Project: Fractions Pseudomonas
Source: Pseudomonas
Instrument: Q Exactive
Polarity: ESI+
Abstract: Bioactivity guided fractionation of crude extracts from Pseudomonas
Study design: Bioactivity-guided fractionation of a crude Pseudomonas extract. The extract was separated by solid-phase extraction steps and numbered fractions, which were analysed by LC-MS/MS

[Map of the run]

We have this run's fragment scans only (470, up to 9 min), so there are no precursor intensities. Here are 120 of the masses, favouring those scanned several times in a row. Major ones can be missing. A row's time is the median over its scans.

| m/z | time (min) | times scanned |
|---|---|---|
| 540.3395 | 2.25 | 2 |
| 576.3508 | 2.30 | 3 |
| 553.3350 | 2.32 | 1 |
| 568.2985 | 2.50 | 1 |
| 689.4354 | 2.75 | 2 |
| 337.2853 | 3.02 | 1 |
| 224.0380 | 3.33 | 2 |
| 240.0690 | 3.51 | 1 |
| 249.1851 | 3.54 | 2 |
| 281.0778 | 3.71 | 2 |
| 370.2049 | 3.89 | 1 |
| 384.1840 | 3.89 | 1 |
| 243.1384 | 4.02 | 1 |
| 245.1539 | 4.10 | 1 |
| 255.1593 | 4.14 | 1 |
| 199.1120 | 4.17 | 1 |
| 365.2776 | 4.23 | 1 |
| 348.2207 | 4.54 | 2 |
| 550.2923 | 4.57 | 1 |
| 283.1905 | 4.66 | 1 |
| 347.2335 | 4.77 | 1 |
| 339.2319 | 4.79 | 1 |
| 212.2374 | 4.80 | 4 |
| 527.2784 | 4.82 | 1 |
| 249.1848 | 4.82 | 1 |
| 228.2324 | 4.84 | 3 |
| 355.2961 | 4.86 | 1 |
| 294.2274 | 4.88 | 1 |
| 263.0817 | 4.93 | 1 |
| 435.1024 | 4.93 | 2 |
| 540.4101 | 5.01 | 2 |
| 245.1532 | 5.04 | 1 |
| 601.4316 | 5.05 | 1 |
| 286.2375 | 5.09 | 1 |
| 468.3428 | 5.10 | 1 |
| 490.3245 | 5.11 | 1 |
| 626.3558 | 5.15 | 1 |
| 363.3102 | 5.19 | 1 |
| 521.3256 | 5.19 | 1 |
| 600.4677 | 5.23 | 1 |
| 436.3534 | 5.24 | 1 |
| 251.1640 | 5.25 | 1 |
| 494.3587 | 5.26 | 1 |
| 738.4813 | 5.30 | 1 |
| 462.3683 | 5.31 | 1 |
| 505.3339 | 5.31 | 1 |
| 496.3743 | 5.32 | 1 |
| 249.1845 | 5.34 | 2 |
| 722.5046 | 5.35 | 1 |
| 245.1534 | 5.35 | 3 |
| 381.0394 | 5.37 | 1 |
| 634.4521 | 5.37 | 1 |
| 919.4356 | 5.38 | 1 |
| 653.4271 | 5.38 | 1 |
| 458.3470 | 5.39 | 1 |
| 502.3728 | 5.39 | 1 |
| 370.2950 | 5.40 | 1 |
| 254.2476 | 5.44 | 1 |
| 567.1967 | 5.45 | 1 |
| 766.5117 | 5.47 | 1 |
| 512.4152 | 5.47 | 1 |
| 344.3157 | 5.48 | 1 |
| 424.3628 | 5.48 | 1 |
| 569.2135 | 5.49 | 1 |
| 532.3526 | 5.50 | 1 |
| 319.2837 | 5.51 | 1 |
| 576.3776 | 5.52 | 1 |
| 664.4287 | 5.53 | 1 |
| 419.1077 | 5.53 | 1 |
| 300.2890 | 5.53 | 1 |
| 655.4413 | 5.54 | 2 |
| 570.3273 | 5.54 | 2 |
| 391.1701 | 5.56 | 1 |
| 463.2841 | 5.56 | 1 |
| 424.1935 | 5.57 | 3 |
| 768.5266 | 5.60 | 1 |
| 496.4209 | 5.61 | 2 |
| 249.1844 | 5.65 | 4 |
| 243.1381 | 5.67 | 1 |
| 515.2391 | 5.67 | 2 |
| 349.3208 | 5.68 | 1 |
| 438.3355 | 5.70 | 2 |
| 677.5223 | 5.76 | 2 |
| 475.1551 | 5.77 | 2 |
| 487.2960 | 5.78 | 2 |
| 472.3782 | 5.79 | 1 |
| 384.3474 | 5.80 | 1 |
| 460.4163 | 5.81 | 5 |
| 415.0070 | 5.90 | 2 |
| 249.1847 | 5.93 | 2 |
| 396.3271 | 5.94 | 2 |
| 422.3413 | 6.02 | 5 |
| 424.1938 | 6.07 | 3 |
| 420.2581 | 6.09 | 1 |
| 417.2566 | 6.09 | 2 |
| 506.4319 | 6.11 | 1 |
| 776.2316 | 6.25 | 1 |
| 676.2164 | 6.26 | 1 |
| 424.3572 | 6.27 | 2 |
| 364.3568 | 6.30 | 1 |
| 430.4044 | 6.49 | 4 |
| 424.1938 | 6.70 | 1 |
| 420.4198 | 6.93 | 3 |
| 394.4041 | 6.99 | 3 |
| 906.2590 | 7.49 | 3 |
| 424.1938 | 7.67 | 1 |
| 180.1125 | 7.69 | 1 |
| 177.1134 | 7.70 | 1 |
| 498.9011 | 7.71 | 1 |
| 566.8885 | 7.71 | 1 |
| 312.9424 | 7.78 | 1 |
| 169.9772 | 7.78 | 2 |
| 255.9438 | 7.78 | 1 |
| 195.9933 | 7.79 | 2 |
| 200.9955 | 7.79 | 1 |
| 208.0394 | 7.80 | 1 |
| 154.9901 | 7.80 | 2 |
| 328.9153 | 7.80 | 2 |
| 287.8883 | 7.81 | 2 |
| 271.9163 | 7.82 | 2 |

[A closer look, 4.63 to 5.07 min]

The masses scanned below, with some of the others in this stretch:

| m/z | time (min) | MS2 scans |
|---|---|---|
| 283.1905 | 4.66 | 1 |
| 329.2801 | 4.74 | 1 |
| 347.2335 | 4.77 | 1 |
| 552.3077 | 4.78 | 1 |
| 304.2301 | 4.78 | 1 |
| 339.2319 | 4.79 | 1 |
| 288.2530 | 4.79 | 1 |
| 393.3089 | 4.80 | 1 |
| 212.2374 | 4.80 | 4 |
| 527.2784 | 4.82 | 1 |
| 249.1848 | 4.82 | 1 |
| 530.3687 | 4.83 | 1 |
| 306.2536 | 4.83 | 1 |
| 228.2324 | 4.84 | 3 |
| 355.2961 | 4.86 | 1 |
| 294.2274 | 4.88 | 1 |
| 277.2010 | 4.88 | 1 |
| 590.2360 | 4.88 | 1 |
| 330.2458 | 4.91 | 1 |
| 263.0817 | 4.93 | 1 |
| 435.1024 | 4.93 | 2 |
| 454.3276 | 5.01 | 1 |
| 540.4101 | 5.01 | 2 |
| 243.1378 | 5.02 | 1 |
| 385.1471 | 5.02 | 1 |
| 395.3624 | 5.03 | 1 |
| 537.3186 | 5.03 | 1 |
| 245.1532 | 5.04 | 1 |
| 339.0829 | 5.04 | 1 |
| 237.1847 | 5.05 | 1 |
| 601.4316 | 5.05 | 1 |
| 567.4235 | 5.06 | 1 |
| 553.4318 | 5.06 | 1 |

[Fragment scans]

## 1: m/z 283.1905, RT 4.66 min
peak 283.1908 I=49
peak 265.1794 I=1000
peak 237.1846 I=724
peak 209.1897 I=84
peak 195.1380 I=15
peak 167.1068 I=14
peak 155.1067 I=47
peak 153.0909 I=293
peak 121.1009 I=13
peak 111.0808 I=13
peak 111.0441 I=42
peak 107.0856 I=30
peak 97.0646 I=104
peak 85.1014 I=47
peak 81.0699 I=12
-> Fragment formulas: 265.1794 C16H25O3+, 237.1846 C15H25O2+, 153.0909 C9H13O2+, 97.0646 C6H9O+. Ion C16H27O4+, likely [M+H]+ of C16H26O4; structure open. Estimated probability 1.00.

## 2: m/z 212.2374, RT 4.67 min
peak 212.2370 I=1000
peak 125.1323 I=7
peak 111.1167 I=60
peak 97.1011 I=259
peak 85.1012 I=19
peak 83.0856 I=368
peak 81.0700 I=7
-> Fragments: 111.1167 C8H15+, 97.1011 C7H13+, 85.1012 C6H13+, 83.0856 C6H11+. Composition C14H30N+; not identified further. Estimated probability 1.00.

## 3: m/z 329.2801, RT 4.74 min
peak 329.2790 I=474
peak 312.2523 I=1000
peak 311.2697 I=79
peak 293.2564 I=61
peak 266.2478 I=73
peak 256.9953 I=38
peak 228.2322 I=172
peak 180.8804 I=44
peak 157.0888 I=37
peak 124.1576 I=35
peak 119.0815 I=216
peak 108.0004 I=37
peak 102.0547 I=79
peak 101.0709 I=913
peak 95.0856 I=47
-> Fragments: 312.2523 C18H34NO3+, 119.0815 C4H11N2O2+, 101.0709 C4H9N2O+. Ion C18H37N2O3+, likely [M+H]+ of C18H36N2O3; structure open. Estimated probability 0.97. Likely class: Carboxylic acids and derivatives.
Structure candidates for C18H36N2O3 [M+H]+, most likely first: CCCCCCCCCCCCCC(=O)NC(CCN)C(=O)O (in silico): 0.20; CC(C)CCCCCCCCCCC(=O)NC(CCN)C(=O)O (in silico): 0.03; something else: 0.77

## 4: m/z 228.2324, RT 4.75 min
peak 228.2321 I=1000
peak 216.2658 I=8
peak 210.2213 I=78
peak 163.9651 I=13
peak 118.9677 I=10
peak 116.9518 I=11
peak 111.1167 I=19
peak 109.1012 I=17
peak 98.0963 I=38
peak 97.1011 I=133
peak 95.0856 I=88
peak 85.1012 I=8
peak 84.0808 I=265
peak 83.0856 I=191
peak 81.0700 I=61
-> Assigned ions: 210.2213 C14H28N+, 97.1011 C7H13+, 95.0856 C7H11+, 84.0808 C5H10N+, 83.0856 C6H11+, 81.0700 C6H9+. Composition C14H30NO+; not identified further. Estimated probability 1.00.

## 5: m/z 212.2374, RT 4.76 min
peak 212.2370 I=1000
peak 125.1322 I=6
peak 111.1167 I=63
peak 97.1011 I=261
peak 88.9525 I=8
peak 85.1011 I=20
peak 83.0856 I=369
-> Assigned product ions: 111.1167 C8H15+, 97.1011 C7H13+, 85.1011 C6H13+, 83.0856 C6H11+. Composition C14H30N+; not identified further. Estimated probability 1.00.

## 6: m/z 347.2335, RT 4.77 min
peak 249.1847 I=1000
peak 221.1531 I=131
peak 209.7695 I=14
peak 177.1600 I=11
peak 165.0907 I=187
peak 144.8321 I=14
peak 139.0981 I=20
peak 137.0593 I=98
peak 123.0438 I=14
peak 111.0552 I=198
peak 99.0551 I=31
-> Candidate ion formulas, none certain: C20H31N2O3+ 0.79. If right, neutral C20H30N2O3, [M+H]+. Assuming C20H31N2O3+: peaks explained: 249.1847 C16H25O2+, 111.0552 C5H7N2O+. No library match.

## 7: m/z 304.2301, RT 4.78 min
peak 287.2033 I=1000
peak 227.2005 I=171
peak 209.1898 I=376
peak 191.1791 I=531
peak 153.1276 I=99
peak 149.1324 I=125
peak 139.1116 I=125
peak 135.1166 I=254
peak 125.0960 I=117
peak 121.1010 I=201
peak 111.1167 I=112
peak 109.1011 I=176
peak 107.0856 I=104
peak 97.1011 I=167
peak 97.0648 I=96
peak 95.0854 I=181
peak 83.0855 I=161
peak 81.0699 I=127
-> Peaks explained: 287.2033 C16H31O2S+, 191.1791 C14H23+. Composition C16H34NO2S+; not identified further. Estimated probability 0.92.

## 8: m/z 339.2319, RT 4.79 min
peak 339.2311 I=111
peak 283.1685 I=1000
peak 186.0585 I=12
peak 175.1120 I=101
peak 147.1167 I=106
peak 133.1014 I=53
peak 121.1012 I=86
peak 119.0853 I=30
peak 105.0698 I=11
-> Fragments: 283.1685 C19H23O2+, 175.1120 C12H15O+, 147.1167 C11H15+, 133.1014 C10H13+, 121.1012 C9H13+. Composition C23H31O2+; not identified further. Estimated probability 0.92.

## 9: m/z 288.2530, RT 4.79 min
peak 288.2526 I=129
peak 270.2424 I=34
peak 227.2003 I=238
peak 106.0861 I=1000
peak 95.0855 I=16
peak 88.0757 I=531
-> Assigned product ions: 106.0861 C4H12NO2+, 88.0757 C4H10NO+. [M+H]+ of C16H33NO3: Lauryl diethanolamide, CCCCCCCCCCCC(=O)N(CCO)CCO, or an isomer much like it. Estimated probability 0.99. Likely class: Fatty Acyls.
Structure candidates for C16H33NO3 [M+H]+, most likely first: Lauryl diethanolamide, CCCCCCCCCCCC(=O)N(CCO)CCO: 0.16; something else: 0.84

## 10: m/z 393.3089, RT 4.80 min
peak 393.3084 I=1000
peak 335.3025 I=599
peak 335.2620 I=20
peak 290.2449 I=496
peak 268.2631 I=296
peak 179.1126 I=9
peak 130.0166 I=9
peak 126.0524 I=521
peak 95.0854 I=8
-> Fragments: 335.3025 C19H40N2NaO+, 290.2449 C17H33NNaO+, 126.0524 C4H9NNaO2+. Likely Myristamidopropyl betaine, CCCCCCCCCCCCCC(=O)NCCC[N+](C)(C)CC(=O)[O-] or a close isomer (C21H42N2O3, [M+Na]+). Estimated probability 0.74. Likely class: Carboxylic acids and derivatives.

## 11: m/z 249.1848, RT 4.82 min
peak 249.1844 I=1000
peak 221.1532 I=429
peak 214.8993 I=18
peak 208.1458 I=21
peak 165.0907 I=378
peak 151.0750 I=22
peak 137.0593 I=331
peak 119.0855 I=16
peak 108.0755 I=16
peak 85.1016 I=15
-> Peaks explained: 221.1532 C14H21O2+, 165.0907 C10H13O2+, 137.0593 C8H9O2+. Composition C16H25O2+; not identified further. Estimated probability 1.00.

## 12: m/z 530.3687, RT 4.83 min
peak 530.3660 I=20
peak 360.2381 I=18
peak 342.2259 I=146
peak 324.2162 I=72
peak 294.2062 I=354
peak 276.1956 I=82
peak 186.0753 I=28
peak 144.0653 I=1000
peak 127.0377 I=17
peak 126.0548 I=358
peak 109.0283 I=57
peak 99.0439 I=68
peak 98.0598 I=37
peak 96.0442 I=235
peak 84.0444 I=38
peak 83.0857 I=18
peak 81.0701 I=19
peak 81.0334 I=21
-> Assigned product ions: 294.2062 C17H28NO3+, 144.0653 C6H10NO3+, 126.0548 C6H8NO2+, 96.0442 C5H6NO+. Ion formula probably C28H52NO8+. Estimated probability 0.51.

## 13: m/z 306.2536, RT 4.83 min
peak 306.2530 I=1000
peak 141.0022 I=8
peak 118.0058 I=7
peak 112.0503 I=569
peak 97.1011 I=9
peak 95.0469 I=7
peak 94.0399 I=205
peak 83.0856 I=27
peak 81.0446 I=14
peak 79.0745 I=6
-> Candidate ion formulas, none certain: C18H32N3O+ 0.88. If right, neutral C18H31N3O, [M+H]+. Assuming C18H32N3O+: assigned ions: 112.0503 C4H6N3O+, 94.0399 C4H4N3+, 83.0856 C6H11+. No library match.

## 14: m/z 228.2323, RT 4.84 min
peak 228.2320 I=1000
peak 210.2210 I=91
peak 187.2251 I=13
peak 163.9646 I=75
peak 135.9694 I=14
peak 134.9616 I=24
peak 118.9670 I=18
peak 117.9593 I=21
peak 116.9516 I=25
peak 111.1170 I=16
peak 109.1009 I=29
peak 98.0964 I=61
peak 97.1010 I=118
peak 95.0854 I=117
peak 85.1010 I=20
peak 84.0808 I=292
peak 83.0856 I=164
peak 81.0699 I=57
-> Assigned product ions: 97.1010 C7H13+, 84.0808 C5H10N+, 83.0856 C6H11+. Ion C14H30NO+, likely [M+H]+ of C14H29NO; structure open. Estimated probability 0.95.
Structure candidates for C14H29NO [M+H]+, most likely first: N-tetradecylidenehydroxylamine, CCCCCCCCCCCCCC=NO: 0.19; something else: 0.81

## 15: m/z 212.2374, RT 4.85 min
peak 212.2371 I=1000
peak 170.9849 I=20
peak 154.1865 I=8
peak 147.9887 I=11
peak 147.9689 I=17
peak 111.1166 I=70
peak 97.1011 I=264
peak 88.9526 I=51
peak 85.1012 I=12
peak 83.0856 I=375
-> Assigned ions: 97.1011 C7H13+, 83.0856 C6H11+. Composition C14H30N+; not identified further. Estimated probability 1.00.

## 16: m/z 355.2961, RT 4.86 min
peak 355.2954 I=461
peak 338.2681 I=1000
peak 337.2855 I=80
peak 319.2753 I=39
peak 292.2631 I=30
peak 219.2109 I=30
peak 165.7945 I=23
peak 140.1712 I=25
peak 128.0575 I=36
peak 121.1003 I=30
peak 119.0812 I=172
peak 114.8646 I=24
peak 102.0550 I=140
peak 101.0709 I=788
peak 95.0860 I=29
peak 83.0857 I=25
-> Assigned ions: 338.2681 C20H36NO3+, 337.2855 C20H37N2O2+, 119.0812 C4H11N2O2+, 102.0550 C4H8NO2+, 101.0709 C4H9N2O+. Ion C20H39N2O3+, likely [M+H]+ of C20H38N2O3; structure open. Estimated probability 0.98. Likely class: Carboxylic acids and derivatives.
Structure candidates for C20H38N2O3 [M+H]+, most likely first: CCCCCCC=CCCCCCCCC(=O)NC(CCN)C(=O)O (in silico): 0.19; something else: 0.81

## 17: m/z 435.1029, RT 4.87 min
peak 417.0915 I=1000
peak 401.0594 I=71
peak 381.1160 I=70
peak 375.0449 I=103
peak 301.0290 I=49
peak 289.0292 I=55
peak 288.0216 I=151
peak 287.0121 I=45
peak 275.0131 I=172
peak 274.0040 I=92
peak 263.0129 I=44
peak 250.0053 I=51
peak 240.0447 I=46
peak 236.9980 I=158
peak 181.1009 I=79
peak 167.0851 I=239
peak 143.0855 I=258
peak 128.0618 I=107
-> Losses from the precursor: H2O to 417.0915. Ion C25H21Cl2N2O+, likely [M+H]+ of C25H20Cl2N2O; structure open. Estimated probability 0.82.

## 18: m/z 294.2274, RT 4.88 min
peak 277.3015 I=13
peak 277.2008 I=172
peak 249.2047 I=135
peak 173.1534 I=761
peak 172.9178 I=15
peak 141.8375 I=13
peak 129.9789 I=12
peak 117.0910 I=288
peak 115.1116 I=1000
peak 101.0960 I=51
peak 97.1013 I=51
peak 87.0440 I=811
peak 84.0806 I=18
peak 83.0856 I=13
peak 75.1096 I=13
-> Assigned product ions: 115.1116 C7H15O+, 87.0440 C4H7O2+. Ion C14H32NO5+, likely [M+NH4]+ of C14H28O5; structure open. Estimated probability 0.98.
Structure candidates for C14H28O5 [M+NH4]+, most likely first: 2-[2-(2-butoxypropoxy)propoxy]propyl formate, CCCCOC(C)COC(C)COC(C)COC=O: 0.09; CCCCOCC(C)OCC(C)OCC(C)OC=O (in silico): 0.07; CCCCOCCCOCCCOCCCOC=O (in silico): 0.03; 2-[2-(2-butan-2-yloxypropoxy)propoxy]propyl formate, CCC(C)OC(C)COC(C)COC(C)COC=O: 0.03; something else: 0.78

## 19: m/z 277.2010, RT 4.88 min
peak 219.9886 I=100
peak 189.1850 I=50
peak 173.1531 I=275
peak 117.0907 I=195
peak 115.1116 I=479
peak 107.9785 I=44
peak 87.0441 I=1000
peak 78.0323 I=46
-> Appears at about the same time as scan 18, and the two masses fit one molecule, C14H28O5, as [M+NH4]+ there and [M+H]+ here. So this ion is probably C14H29O5+.

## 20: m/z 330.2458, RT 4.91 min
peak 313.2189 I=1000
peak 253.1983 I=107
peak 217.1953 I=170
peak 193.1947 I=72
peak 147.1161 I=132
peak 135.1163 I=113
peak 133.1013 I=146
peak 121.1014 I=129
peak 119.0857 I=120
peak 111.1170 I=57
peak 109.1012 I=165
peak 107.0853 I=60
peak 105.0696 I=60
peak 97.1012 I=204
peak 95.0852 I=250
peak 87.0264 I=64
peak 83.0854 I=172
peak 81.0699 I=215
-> Assigned product ions: 313.2189 C18H33O2S+, 95.0852 C7H11+. Ion C18H36NO2S+; neutral C18H35NO2S, RDBE 2; structure open.

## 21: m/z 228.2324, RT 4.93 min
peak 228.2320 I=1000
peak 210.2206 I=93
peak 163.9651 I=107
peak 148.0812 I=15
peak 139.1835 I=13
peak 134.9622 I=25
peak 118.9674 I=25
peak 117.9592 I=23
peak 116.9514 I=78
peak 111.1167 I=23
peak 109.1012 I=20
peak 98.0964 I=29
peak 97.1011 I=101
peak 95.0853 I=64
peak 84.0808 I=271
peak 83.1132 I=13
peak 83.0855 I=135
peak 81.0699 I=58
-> Fragment formulas: 210.2206 C14H28N+, 97.1011 C7H13+, 84.0808 C5H10N+, 83.0855 C6H11+. Ion C14H30NO+, likely [M+H]+ of C14H29NO; structure open. Estimated probability 0.94.
Structure candidates for C14H29NO [M+H]+, most likely first: N-tetradecylidenehydroxylamine, CCCCCCCCCCCCCC=NO: 0.19; something else: 0.81

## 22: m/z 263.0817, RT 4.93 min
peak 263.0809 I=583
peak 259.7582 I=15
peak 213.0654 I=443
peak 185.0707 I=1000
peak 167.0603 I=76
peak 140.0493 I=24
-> Assigned product ions: 213.0654 C12H9N2O2+, 167.0603 C11H7N2+. Composition C16H11N2O2+; not identified further.

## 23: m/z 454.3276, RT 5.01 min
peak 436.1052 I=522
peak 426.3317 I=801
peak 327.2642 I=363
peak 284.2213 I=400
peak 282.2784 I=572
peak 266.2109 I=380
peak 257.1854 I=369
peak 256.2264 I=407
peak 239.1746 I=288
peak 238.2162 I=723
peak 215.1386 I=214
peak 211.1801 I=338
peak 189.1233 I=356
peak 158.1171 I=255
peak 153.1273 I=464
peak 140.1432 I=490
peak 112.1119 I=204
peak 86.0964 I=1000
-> Ion C24H44N3O5+, likely [M+H]+ of C24H43N3O5; structure open. Estimated probability 0.98. Likely class: Peptidomimetics.

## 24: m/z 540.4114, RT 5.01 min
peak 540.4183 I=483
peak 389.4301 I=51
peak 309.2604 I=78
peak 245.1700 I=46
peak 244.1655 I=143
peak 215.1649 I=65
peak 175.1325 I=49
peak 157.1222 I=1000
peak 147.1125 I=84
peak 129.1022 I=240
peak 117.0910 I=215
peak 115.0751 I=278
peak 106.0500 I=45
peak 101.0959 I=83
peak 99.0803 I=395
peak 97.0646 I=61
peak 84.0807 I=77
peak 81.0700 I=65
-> Fragment formulas: 157.1222 C9H17O2+, 99.0803 C6H11O+. Ion C27H58NO9+, likely [M+NH4]+ of C27H54O9; structure open. Estimated probability 0.94. Likely class: Organooxygen compounds.
Structure candidates for C27H54O9 [M+NH4]+, most likely first: C=CCOCC(C)OCC(C)OCC(C)OCC(C)OCC(C)OCC(C)OCC(C)OCC(C)O (in silico): 0.20; something else: 0.80

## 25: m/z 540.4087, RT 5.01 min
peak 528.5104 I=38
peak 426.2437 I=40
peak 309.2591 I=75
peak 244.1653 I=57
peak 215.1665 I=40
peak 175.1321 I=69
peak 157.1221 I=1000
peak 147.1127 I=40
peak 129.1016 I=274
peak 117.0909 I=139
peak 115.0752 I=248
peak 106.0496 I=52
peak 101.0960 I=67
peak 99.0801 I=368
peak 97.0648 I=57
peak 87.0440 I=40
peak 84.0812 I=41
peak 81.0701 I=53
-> Peaks explained: 157.1221 C9H17O2+, 115.0752 C6H11O2+, 99.0801 C6H11O+. Ion C27H58NO9+, likely [M+NH4]+ of C27H54O9; structure open. Estimated probability 0.94. Likely class: Organooxygen compounds.
Structure candidates for C27H54O9 [M+NH4]+, most likely first: C=CCOCC(C)OCC(C)OCC(C)OCC(C)OCC(C)OCC(C)OCC(C)OCC(C)O (in silico): 0.20; something else: 0.80

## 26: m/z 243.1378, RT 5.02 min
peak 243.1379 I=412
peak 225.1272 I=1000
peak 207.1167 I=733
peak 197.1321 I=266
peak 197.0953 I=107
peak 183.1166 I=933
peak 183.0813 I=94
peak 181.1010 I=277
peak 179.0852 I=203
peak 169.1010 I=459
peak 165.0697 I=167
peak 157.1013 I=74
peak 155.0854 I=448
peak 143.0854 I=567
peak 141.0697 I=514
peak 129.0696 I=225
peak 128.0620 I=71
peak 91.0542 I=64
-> Peaks explained: 225.1272 C16H17O+, 183.1166 C14H15+. Composition C16H19O2+; not identified further. Estimated probability 1.00.
Structure candidates, most likely first: 6-[2-[(E)-3-hydroxybut-1-enyl]phenyl]hex-5-enoic acid, CC(O)C=Cc1ccccc1C=CCCCC(=O)O as [M+H-H2O]+: 0.38; O=C1CCC2(O1)C1CCC2Cc2ccccc2C1 as [M+H]+: 0.04; O=C(O)CCC1(O)C2CCC1Cc1ccccc1C2 as [M+H-H2O]+: 0.03; something else: 0.55

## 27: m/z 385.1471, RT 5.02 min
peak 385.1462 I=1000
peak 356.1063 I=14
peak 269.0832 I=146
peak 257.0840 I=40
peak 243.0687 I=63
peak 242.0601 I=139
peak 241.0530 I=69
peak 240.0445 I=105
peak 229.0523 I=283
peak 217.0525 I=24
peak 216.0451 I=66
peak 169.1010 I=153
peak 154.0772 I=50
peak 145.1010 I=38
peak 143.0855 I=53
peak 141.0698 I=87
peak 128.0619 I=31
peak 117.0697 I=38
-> Candidate ion formulas, none certain: C22H25O4S+ 0.88. Assuming C22H25O4S+: assigned ions: 269.0832 C13H17O4S+, 229.0523 C10H13O4S+, 169.1010 C13H13+. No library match.

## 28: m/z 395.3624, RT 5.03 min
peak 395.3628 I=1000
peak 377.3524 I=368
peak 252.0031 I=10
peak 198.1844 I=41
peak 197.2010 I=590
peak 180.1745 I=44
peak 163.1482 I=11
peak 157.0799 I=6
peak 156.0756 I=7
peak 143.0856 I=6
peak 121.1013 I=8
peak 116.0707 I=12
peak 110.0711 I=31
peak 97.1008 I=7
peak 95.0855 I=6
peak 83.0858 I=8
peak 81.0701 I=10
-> Assigned product ions: 377.3524 C24H45N2O+, 198.1844 C12H24NO+, 197.2010 C12H25N2+, 180.1745 C12H22N+. Ion formula probably C24H47N2O2+. Estimated probability 0.78.

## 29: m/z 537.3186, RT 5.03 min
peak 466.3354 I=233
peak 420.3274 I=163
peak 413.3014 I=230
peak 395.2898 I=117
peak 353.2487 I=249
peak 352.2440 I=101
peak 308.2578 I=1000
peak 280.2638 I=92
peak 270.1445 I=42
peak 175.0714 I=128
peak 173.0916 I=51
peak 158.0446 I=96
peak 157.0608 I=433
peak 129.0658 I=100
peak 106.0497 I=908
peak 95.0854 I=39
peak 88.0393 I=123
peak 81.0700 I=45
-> Low-mass fragments fit 173.0916 C7H13N2O3+, 157.0608 C6H9N2O3+, 129.0658 C5H9N2O2+, 106.0497 C3H8NO3+, 88.0393 C3H6NO2+. Candidate ion formulas, none certain: C28H45N2O8+ 0.09. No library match.

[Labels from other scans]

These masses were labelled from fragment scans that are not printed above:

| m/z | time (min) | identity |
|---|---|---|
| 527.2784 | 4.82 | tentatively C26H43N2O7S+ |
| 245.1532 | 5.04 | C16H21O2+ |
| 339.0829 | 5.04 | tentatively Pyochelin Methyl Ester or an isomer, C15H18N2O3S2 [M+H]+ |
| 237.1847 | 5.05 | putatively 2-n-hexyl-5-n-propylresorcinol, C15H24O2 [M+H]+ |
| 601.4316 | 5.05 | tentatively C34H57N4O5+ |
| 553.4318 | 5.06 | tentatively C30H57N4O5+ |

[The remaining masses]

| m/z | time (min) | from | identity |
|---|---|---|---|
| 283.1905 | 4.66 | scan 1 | probably C16H26O4 [M+H]+ |
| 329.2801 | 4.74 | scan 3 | probably C18H36N2O3 [M+H]+ |
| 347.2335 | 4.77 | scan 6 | unknown |
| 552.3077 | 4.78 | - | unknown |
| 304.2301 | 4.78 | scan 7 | C16H34NO2S+ |
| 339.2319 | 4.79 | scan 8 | C23H31O2+ |
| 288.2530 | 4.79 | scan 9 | Lauryl diethanolamide or an isomer, C16H33NO3 [M+H]+, usually a lab contaminant |
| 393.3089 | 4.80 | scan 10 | likely Myristamidopropyl betaine or an isomer, C21H42N2O3 [M+Na]+, usually a lab contaminant |
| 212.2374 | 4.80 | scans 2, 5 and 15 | C14H30N+ |
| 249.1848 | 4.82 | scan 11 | C16H25O2+ |
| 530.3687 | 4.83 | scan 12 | tentatively C28H52NO8+ |
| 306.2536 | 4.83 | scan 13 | unknown |
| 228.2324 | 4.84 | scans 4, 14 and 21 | probably C14H29NO [M+H]+ |
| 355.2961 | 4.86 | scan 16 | probably C20H38N2O3 [M+H]+ |
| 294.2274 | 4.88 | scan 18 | probably C14H28O5 [M+NH4]+ |
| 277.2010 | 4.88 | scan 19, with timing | probably [M+H]+ of the molecule that gives 294.2274 (C14H28O5) |
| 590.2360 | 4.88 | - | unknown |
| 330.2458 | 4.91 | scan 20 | C18H36NO2S+ |
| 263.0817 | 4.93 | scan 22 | probably C16H11N2O2+ |
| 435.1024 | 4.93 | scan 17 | probably C25H20Cl2N2O [M+H]+ |
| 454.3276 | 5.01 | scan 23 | probably C24H43N3O5 [M+H]+ |
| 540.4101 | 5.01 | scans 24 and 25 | probably C27H54O9 [M+NH4]+ |
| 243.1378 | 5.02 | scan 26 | C16H19O2+ |
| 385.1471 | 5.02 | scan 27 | unknown |
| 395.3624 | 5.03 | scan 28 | tentatively C24H47N2O2+ |
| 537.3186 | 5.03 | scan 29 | unknown |
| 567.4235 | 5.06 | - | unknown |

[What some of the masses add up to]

- At 4.88 min, 2 masses probably come from one molecule, C14H28O5: 294.2274 [M+NH4]+ and 277.2010 [M+H]+.